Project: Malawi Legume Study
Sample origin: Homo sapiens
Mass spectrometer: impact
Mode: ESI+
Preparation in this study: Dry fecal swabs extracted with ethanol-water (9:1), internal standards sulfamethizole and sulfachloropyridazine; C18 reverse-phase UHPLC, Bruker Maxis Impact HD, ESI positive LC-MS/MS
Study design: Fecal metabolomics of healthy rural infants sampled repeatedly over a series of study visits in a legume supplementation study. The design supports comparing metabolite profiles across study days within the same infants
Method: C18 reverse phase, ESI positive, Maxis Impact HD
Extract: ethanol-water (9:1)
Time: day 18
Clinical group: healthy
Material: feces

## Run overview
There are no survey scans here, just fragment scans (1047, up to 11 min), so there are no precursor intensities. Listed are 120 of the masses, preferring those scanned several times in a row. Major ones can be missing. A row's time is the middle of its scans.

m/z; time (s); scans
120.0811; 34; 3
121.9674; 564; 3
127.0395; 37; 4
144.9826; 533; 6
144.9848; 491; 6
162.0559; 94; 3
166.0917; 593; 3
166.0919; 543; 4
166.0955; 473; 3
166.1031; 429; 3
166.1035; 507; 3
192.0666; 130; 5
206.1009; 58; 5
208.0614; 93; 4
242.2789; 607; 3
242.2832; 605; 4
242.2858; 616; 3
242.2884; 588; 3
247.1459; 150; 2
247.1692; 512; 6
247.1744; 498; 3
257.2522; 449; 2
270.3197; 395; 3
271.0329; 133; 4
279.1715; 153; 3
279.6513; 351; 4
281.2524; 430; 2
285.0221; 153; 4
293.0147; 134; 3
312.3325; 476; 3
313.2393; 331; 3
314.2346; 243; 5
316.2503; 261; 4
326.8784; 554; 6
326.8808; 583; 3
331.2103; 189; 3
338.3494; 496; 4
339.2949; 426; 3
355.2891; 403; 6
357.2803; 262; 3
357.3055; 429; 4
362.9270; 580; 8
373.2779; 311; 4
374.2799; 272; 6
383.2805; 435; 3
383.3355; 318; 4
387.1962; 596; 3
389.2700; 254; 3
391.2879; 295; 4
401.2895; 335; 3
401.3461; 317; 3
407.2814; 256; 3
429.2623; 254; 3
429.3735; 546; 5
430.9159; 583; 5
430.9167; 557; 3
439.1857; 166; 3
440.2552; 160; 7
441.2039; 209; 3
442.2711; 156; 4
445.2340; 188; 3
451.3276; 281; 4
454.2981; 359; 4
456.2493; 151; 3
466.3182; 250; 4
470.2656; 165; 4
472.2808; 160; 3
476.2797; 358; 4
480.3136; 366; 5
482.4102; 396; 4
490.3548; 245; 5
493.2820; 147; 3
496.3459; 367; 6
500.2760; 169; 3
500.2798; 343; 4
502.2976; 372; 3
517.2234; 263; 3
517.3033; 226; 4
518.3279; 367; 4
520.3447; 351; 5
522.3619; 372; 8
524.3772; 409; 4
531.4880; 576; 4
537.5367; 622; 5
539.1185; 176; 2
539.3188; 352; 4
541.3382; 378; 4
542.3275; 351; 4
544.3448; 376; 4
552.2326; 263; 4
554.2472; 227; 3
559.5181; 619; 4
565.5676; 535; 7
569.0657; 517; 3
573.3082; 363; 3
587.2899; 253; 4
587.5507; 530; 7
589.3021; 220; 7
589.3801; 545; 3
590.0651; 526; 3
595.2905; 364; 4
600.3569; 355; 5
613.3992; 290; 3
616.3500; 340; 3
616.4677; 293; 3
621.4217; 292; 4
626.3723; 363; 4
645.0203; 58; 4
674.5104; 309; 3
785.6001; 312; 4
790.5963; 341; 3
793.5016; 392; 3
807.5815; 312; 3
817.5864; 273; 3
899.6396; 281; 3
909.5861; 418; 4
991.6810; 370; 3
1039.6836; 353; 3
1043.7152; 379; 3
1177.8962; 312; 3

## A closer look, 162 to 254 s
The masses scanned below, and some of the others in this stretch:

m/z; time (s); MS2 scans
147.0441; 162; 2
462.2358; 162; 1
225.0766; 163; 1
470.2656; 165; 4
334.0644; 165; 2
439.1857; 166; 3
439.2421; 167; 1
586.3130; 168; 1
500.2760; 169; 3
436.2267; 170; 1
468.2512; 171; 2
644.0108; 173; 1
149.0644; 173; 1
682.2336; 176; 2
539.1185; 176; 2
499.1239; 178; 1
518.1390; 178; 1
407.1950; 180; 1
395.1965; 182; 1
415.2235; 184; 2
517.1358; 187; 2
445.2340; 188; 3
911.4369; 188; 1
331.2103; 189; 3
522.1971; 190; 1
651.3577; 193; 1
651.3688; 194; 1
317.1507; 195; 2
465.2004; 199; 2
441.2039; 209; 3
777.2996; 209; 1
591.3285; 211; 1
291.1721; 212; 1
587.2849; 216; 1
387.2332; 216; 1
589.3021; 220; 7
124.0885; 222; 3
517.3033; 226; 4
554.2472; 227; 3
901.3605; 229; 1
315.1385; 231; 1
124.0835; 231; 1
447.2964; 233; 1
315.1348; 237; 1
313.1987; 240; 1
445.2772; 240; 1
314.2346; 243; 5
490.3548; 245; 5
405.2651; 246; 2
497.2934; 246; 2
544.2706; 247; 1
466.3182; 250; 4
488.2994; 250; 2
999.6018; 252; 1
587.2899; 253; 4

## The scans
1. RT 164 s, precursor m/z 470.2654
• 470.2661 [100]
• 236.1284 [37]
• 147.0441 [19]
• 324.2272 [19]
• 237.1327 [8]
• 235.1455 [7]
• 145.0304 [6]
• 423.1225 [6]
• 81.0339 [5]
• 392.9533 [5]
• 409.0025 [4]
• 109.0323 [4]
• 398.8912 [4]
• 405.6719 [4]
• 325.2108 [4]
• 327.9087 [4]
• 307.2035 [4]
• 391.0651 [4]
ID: Best ion formula, uncertain: C26H36N3O5+. Confidence 0.67.
Peak formulas, by exact mass:
- 81.0339: C5H5O+
- 147.0441: C9H7O2+
- 235.1455: C13H19N2O2+
- 236.1284: C13H18NO3+
- 324.2272: C17H30N3O3+
- 325.2108: C17H29N2O4+
- 470.2661: C26H36N3O5+ precursor

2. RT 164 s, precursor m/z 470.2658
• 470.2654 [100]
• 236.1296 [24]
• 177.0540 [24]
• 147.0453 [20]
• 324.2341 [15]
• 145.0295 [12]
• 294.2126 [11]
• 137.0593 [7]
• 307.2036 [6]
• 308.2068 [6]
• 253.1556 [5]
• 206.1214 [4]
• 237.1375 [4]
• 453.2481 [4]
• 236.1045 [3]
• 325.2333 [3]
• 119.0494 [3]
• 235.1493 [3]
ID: Ion C26H36N3O5+, likely [M+H]+ of C26H35N3O5; structure open. A better scan would help confirm this. Confidence 0.71.
Peak formulas, by exact mass:
- 119.0494: C8H7O+
- 137.0593: C8H9O2+
- 145.0295: C9H5O2+
- 147.0453: C9H7O2+
- 177.0540: C10H9O3+
- 235.1493: C18H19+
- 236.1296: C13H18NO3+
- 237.1375: C16H17N2+
- 253.1556: C13H21N2O3+
- 324.2341: C22H30NO+
- 470.2654: C26H36N3O5+ precursor

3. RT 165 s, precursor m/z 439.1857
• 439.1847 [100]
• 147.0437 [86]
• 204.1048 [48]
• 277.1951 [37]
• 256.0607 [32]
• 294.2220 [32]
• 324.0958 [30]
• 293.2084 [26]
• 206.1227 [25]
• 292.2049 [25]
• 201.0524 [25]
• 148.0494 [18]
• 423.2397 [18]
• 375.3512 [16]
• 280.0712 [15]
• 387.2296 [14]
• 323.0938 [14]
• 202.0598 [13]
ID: Best ion formula, uncertain: C24H27N2O6+. A better scan would help confirm this.

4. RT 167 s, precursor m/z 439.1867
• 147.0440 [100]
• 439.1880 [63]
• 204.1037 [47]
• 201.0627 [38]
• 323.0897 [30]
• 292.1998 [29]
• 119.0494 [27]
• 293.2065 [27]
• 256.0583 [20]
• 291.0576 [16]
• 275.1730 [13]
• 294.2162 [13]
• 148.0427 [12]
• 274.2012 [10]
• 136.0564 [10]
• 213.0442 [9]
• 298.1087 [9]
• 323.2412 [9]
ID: Ion C24H27N2O6+, likely [M+H]+ of C24H26N2O6; structure open. A better scan would help confirm this. Confidence 0.70.
Peak formulas, by exact mass:
- 119.0494: C8H7O+
- 147.0440: C9H7O2+
- 298.1087: C17H16NO4+
- 323.0897: C19H15O5+
- 439.1880: C24H27N2O6+ precursor

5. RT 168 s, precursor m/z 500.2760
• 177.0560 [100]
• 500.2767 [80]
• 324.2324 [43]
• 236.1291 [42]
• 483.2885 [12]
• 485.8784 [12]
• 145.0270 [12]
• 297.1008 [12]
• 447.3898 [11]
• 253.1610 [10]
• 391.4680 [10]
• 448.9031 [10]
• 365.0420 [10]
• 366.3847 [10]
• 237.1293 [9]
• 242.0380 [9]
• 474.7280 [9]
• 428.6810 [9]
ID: Ion C27H38N3O6+, likely [M+H]+ of C27H37N3O6; structure open. Confidence 0.81.
Structure candidates for C27H37N3O6 [M+H]+, most likely first:
- 0.08 COc1cc(C=CC(=O)NCCCCNCCCNC(O)C=Cc2ccc(O)c(OC)c2)ccc1O
- 0.06 COc1cc(C=CC(=O)NCCCCNCCCNC(=O)CCc2ccc(O)c(OC)c2)ccc1O (in silico)
- 0.86 other
Peak formulas, by exact mass:
- 177.0560: C10H9O3+
- 236.1291: C13H18NO3+
- 237.1293: C17H17O+
- 324.2324: C22H30NO+
- 500.2767: C27H38N3O6+ precursor

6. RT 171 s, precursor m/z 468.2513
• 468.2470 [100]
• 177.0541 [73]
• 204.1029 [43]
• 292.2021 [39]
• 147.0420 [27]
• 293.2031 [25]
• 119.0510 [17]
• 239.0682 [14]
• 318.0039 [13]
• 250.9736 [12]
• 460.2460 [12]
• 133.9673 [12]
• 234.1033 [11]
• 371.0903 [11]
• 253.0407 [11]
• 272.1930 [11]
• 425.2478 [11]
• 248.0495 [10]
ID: Tentatively COc1cc(C=CC(=O)NCCCCNCCCNC(=O)C=Cc2ccc(O)cc2)ccc1O or a related isomer (C26H33N3O5, [M+H]+). Confidence 0.50.
Structure candidates for C26H33N3O5 [M+H]+, most likely first:
- 0.15 COc1cc(C=CC(=O)NCCCCNCCCNC(=O)C=Cc2ccc(O)cc2)ccc1O
- 0.07 COc1cc(C=CC(=O)N(CCCN)CCCCNC(=O)C=Cc2ccc(O)cc2)ccc1O
- 0.05 COc1cc(C=CC(=O)N(CCCCN)CCCNC(=O)C=Cc2ccc(O)cc2)ccc1O
- 0.05 COc1cc(C=CC(=O)NCCCNCCCCNC(=O)C=Cc2ccc(O)cc2)ccc1O
- 0.03 COc1cc(C=CC(=O)NCCCCNCCCNC(=O)C=Cc2cccc(O)c2)ccc1O (in silico)
- 0.65 other
Peak formulas, by exact mass:
- 177.0541: C10H9O3+
- 204.1029: C12H14NO2+
- 234.1033: C15H12N3+
- 292.2021: C16H26N3O2+
- 293.2031: C20H25N2+
- 468.2470: C26H34N3O5+ precursor

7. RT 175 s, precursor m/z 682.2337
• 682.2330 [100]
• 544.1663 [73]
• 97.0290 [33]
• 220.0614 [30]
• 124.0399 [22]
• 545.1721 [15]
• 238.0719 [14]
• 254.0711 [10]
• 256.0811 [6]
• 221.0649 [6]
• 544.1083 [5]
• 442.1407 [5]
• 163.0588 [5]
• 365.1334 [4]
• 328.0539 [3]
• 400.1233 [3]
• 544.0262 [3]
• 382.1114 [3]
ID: Ion C31H40NO16+, likely [M+H]+ of C31H39NO16; structure open. Confidence 0.77.
Peak formulas, by exact mass:
- 97.0290: C5H5O2+
- 124.0399: C6H6NO2+
- 220.0614: C11H10NO4+
- 238.0719: C11H12NO5+
- 256.0811: C11H14NO6+
- 328.0539: C9H14NO12+
- 365.1334: C29H17+
- 382.1114: C17H20NO9+
- 400.1233: C17H22NO10+
- 442.1407: C12H28NO16+
- 544.1663: C23H30NO14+
- 682.2330: C31H40NO16+ precursor

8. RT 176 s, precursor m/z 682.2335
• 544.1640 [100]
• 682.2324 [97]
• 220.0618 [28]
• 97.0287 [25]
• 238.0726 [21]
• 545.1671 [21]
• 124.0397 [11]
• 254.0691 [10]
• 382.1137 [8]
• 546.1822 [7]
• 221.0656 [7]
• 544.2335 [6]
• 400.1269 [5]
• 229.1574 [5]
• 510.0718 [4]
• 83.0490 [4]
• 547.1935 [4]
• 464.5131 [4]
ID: Best ion formula, uncertain: C31H40NO16+. Confidence 0.54.
Peak formulas, by exact mass:
- 83.0490: C5H7O+
- 97.0287: C5H5O2+
- 124.0397: C6H6NO2+
- 220.0618: C11H10NO4+
- 229.1574: C16H21O+
- 238.0726: C11H12NO5+
- 382.1137: C17H20NO9+
- 400.1269: C17H22NO10+
- 544.1640: C23H30NO14+
- 546.1822: C23H32NO14+
- 682.2324: C31H40NO16+ precursor

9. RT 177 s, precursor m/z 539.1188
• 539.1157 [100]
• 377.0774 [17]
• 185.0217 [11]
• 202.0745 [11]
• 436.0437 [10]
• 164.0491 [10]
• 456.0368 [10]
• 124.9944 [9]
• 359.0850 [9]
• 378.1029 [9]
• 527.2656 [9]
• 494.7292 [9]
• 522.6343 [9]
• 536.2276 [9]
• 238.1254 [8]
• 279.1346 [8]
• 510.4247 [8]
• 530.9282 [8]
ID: Best ion formula, uncertain: C25H24NaO12+. A better scan would help confirm this.

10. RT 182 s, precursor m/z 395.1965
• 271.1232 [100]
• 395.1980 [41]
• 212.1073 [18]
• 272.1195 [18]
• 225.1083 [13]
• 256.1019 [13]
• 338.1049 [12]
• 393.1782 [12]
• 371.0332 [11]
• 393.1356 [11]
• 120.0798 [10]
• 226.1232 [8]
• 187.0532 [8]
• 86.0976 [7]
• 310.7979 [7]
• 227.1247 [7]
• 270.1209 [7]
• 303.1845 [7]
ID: Best ion formula, uncertain: C23H27N2O4+. Some main peaks are unassigned, so the spectrum may be mixed.

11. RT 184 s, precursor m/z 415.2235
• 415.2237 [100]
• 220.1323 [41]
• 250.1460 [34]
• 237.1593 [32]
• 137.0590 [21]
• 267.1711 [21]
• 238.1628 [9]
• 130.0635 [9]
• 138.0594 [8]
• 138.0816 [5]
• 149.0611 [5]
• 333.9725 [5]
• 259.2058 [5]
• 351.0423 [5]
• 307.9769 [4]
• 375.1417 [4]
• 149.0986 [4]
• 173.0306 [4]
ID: Best ion formula, uncertain: C23H31N2O5+. Confidence 0.52.
Peak formulas, by exact mass:
- 137.0590: C8H9O2+
- 220.1323: C13H18NO2+
- 237.1593: C13H21N2O2+
- 259.2058: C18H27O+
- 267.1711: C14H23N2O3+
- 415.2237: C23H31N2O5+ precursor

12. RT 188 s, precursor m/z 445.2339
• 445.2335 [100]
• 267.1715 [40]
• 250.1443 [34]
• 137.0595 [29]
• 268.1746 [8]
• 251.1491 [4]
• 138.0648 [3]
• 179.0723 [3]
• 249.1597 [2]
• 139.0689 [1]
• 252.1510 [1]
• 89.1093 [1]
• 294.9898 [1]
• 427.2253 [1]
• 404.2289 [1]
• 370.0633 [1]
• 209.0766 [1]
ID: [M+H]+ of C24H32N2O6; best candidate, uncertain: JBIR-94, COc1cc(CCC(=O)NCCCCNC(=O)CCc2ccc(O)c(OC)c2)ccc1O. Confidence 0.66. Class: Phenols.
Structure candidates for C24H32N2O6 [M+H]+, most likely first:
- 0.66 JBIR-94, COc1cc(CCC(=O)NCCCCNC(=O)CCc2ccc(O)c(OC)c2)ccc1O
- 0.34 other
Peak formulas, by exact mass:
- 137.0595: C8H9O2+
- 249.1597: C14H21N2O2+
- 250.1443: C14H20NO3+
- 267.1715: C14H23N2O3+
- 445.2335: C24H33N2O6+ precursor

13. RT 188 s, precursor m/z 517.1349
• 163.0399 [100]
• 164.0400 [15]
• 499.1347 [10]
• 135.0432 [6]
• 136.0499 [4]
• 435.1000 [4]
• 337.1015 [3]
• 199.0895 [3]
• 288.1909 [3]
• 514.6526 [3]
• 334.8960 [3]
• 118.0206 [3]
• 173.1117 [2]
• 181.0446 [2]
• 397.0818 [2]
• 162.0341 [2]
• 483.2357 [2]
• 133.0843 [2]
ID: Tentatively Isochlorogenic acid A, O=C(C=Cc1ccc(O)c(O)c1)OC1CC(O)(C(=O)O)CC(OC(=O)C=Cc2ccc(O)c(O)c2)C1O or a related isomer (C25H24O12, [M+H]+). Confidence 0.58.
Structure candidates for C25H24O12 [M+H]+, most likely first:
- 0.07 Isochlorogenic acid A, O=C(C=Cc1ccc(O)c(O)c1)OC1CC(O)(C(=O)O)CC(OC(=O)C=Cc2ccc(O)c(O)c2)C1O
- 0.05 Cynarin, O=C(C=Cc1ccc(O)c(O)c1)OC1CC(OC(=O)C=Cc2ccc(O)c(O)c2)(C(=O)O)CC(O)C1O
- 0.04 O=C(C=Cc1ccc(O)c(O)c1)OC1CC(O)(C(=O)O)CC(O)C1OC(=O)C=Cc1cc(O)cc(O)c1
- 0.03 O=C(C=Cc1cc(O)cc(O)c1)OC1CC(O)(C(=O)O)CC(OC(=O)C=Cc2cc(O)cc(O)c2)C1O
- 0.81 other
Peak formulas, by exact mass:
- 135.0432: C8H7O2+
- 163.0399: C9H7O3+

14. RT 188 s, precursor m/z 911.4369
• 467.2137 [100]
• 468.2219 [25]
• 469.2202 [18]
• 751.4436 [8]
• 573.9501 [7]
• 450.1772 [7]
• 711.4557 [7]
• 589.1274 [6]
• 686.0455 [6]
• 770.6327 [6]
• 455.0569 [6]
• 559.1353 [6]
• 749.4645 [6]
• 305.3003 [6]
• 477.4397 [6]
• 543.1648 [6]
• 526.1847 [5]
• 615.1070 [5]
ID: Appears at about the same time as scan 12, and together they fit one molecule, C24H32N2O6, as [M+H]+ there and [2M+Na]+ here. [2M+Na]+ of C24H32N2O6; best candidate, uncertain: JBIR-94, COc1cc(CCC(=O)NCCCCNC(=O)CCc2ccc(O)c(OC)c2)ccc1O. Confidence 0.51. Class: Phenols. This ion alone may not settle the call.
Peak formulas, by exact mass:
- 589.1274: C29H26NaO12+

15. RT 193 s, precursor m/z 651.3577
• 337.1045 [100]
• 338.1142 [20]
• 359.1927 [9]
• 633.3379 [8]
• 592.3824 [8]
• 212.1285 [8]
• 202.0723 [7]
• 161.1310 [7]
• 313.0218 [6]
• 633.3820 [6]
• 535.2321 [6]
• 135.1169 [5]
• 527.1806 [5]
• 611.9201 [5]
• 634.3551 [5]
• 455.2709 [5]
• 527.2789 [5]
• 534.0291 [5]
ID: Best ion formula, uncertain: C32H51N4O10+. A better scan would help confirm this. Confidence 0.59.
Structure candidates for C32H50N4O10 [M+H]+, most likely first:
- 0.10 CC(C)CC(NC(=O)C(Cc1ccccc1)NCC(=O)C(O)C(O)C(O)CO)C(=O)NC(CC(C)C)C(=O)N1CCCC1C(=O)O (in silico)
- 0.90 other
Peak formulas, by exact mass:
- 135.1169: C10H15+
- 202.0723: C8H12NO5+
- 212.1285: C11H18NO3+
- 338.1142: C18H16N3O4+
- 527.2789: C29H39N2O7+
- 535.2321: C26H35N2O10+

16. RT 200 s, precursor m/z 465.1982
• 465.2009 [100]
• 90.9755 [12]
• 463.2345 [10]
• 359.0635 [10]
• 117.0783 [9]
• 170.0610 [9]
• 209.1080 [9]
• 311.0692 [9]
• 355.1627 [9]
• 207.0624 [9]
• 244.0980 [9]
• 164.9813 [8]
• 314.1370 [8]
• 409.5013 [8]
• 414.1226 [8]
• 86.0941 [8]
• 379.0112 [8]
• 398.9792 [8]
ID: Best ion formula, uncertain: C24H30N2NaO6+. This ion alone may not settle the call.

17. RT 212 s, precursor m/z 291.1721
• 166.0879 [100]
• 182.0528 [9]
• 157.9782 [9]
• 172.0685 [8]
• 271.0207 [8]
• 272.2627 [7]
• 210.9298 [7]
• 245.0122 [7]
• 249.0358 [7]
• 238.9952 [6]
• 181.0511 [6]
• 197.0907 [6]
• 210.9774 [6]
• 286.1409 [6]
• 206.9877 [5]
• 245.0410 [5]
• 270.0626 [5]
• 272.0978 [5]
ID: Best ion formula, uncertain: C16H23N2O3+. A better scan would help confirm this.

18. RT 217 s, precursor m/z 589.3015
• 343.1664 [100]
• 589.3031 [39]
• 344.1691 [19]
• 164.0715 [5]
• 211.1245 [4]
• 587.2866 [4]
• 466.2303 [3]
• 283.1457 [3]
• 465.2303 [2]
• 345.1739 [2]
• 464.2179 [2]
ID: [M+H]+ of C33H40N4O6; best candidate, uncertain: C=CC1=C(C)C(CC2=NC(=Cc3[nH]c(CC4NC(=O)C(C)=C4CC)c(C)c3CCC(=O)O)C(CCC(=O)O)=C2C)NC1=O. Confidence 0.62. Class: Tetrapyrroles and derivatives.
Structure candidates for C33H40N4O6 [M+H]+, most likely first:
- 0.62 C=CC1=C(C)C(CC2=NC(=Cc3[nH]c(CC4NC(=O)C(C)=C4CC)c(C)c3CCC(=O)O)C(CCC(=O)O)=C2C)NC1=O
- 0.38 other
Peak formulas, by exact mass:
- 164.0715: C9H10NO2+
- 211.1245: C14H15N2+
- 343.1664: C19H23N2O4+
- 589.3031: C33H41N4O6+ precursor

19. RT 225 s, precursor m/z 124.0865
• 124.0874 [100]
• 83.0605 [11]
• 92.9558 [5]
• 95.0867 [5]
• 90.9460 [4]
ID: Best ion formula, uncertain: C6H10N3+.

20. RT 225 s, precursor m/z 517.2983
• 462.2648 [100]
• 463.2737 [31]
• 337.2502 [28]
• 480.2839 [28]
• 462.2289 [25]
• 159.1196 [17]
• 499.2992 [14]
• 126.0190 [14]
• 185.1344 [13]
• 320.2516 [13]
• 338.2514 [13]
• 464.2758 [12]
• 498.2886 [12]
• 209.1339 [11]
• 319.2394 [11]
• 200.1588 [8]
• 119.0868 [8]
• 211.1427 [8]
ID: Small ions: 126.0190 C5H4NO3+, 119.0868 C9H11+. No confident formula. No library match.

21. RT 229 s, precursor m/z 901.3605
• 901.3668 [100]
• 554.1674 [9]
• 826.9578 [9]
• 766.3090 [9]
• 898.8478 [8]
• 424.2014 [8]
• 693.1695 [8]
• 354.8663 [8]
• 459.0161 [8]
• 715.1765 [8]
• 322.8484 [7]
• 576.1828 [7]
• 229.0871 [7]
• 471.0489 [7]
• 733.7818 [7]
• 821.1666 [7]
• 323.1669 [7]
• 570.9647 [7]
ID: Best ion formula, uncertain: C48H54N4NaO12+. This ion alone may not settle the call. Confidence 0.71.
Peak formulas, by exact mass:
- 229.0871: C14H13O3+
- 715.1765: C39H32NaO12+
- 901.3668: C48H54N4NaO12+ precursor

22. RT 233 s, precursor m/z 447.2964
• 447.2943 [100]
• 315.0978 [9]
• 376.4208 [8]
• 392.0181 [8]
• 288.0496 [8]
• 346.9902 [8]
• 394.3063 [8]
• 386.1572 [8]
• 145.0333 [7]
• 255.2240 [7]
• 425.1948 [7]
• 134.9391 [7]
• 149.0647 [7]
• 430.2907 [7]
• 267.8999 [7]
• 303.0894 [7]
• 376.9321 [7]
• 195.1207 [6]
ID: Best ion formula, uncertain: C21H44NaO8+. This ion alone may not settle the call.

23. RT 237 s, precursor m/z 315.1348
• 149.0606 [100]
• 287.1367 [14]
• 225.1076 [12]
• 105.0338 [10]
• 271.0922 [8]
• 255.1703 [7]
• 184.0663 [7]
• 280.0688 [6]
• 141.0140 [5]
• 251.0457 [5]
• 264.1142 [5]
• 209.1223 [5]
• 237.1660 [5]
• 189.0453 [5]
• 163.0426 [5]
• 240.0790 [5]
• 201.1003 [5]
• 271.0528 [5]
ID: Ion C17H19N2O4+, likely [M+H]+ of C17H18N2O4; structure open. Confidence 0.78.
Peak formulas, by exact mass:
- 105.0338: C7H5O+
- 149.0606: C9H9O2+

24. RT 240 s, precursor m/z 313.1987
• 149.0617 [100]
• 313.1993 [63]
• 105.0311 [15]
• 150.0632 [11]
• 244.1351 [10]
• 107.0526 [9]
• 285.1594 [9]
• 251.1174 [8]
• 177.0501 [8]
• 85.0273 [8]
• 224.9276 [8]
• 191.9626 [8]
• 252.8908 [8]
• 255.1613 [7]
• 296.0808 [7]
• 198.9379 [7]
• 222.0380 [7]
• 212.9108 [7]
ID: Best ion formula, uncertain: C17H29O5+. A better scan would help confirm this. Some main peaks are unassigned, so the spectrum may be mixed.

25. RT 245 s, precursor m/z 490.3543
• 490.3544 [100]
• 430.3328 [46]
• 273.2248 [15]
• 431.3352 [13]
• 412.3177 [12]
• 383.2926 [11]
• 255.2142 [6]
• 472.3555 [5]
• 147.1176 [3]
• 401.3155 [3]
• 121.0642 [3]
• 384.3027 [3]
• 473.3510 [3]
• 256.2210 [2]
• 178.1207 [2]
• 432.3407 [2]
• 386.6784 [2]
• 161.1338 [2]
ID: Ion C29H48NO5+, likely [M+H]+ of C29H47NO5; structure open. Confidence 0.89. Class: Steroids and steroid derivatives.
Structure candidates for C29H47NO5 [M+H]+, most likely first:
- 0.15 CC(=O)OC1CC(CO)CNC12OC1CC3C4CCC5CC(O)CCC5(C)C4CCC3(C)C1C2C (in silico)
- 0.03 CC(=O)OC1CCC2(C)C(CCC3C2CCC2(C)C3CC3OC4(NCC(CO)CC4O)C(C)C32)C1 (in silico)
- 0.82 other
Peak formulas, by exact mass:
- 121.0642: C8H9O+
- 147.1176: C11H15+
- 161.1338: C12H17+
- 383.2926: C26H39O2+
- 430.3328: C27H44NO3+ loss of C2H4O2
- 490.3544: C29H48NO5+ precursor

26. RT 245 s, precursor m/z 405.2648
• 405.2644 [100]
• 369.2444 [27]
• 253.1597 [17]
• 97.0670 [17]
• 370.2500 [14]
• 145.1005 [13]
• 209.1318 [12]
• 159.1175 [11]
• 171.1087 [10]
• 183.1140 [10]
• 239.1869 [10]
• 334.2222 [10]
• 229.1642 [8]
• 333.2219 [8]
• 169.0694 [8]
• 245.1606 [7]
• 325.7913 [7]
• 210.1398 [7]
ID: Best ion formula, uncertain: C24H37O5+.

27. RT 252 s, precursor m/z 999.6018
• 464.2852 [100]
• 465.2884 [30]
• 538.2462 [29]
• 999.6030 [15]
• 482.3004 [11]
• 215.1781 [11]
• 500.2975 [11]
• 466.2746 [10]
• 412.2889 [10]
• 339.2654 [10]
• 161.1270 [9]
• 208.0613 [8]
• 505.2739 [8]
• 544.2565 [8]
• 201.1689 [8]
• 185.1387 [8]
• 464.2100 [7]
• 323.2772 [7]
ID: Best ion formula, uncertain: C52H91N2O12S2+. Confidence 0.86.
Peak formulas, by exact mass:
- 201.1689: C12H25S+
- 208.0613: C10H10NO4+
- 215.1781: C16H23+
- 323.2772: C21H39S+
- 339.2654: C19H35N2O3+
- 999.6030: C52H91N2O12S2+ precursor

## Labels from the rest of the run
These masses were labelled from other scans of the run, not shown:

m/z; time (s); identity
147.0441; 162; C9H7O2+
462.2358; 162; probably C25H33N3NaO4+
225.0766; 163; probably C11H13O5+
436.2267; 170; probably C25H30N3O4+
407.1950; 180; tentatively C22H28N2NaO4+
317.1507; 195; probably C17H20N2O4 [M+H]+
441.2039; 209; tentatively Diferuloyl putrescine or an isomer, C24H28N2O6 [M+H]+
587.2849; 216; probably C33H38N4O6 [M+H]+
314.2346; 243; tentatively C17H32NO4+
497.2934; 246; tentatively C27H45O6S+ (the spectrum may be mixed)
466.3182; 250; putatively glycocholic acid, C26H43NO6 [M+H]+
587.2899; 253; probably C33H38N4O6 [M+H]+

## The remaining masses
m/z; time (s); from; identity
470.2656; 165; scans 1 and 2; probably C26H35N3O5 [M+H]+
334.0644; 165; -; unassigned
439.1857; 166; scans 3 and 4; probably C24H26N2O6 [M+H]+
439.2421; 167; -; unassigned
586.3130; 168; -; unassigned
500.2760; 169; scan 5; probably C27H37N3O6 [M+H]+
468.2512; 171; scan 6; tentatively COc1cc(C=CC(=O)NCCCCNCCCNC(=O)C=Cc2ccc(O)cc2)ccc1O or an isomer, C26H33N3O5 [M+H]+
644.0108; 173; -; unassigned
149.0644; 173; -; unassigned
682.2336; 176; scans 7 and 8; probably C31H39NO16 [M+H]+
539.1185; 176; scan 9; tentatively C25H24NaO12+
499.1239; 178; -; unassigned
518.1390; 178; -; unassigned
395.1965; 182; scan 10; tentatively C23H27N2O4+ (the spectrum may be mixed)
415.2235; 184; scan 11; tentatively C23H31N2O5+
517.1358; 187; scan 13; tentatively Isochlorogenic acid A or an isomer, C25H24O12 [M+H]+
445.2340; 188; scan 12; tentatively JBIR-94, C24H32N2O6 [M+H]+
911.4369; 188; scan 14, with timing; probably [2M+Na]+ of the molecule that gives 445.2340 (tentatively JBIR-94)
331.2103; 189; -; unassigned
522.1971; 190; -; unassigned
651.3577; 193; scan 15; tentatively C32H51N4O10+
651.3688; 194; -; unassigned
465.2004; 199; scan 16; tentatively C24H30N2NaO6+
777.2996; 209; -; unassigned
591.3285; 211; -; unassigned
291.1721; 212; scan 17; tentatively C16H23N2O3+
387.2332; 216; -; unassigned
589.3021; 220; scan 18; tentatively C=CC1=C(C)C(CC2=NC(=Cc3[nH]c(CC4NC(=O)C(C)=C4CC)c(C)c3CCC(=O)O)C(CCC(=O)O)=C2C)NC1=O, C33H40N4O6 [M+H]+
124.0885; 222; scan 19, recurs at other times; tentatively C6H10N3+ (perhaps background, or a peak's tail)
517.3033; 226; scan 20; unassigned
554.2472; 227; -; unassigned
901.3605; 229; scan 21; tentatively C48H54N4NaO12+
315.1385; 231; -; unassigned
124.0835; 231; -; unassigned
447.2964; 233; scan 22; tentatively C21H44NaO8+
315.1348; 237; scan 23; probably C17H18N2O4 [M+H]+
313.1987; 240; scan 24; tentatively C17H29O5+ (the spectrum may be mixed)
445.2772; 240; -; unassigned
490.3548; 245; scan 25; probably C29H47NO5 [M+H]+
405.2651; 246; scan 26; tentatively C24H37O5+
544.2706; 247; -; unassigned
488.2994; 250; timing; probably [M+Na]+ of the molecule that gives 466.3182 (putatively glycocholic acid)
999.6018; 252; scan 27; tentatively C52H91N2O12S2+

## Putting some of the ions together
- At 188 s, 2 masses probably come from one molecule, tentatively JBIR-94 (C24H32N2O6): 445.2340 [M+H]+ and 911.4369 [2M+Na]+.
- At 250 s, 2 masses probably come from one molecule, putatively glycocholic acid (C26H43NO6): 466.3182 [M+H]+ and 488.2994 [M+Na]+.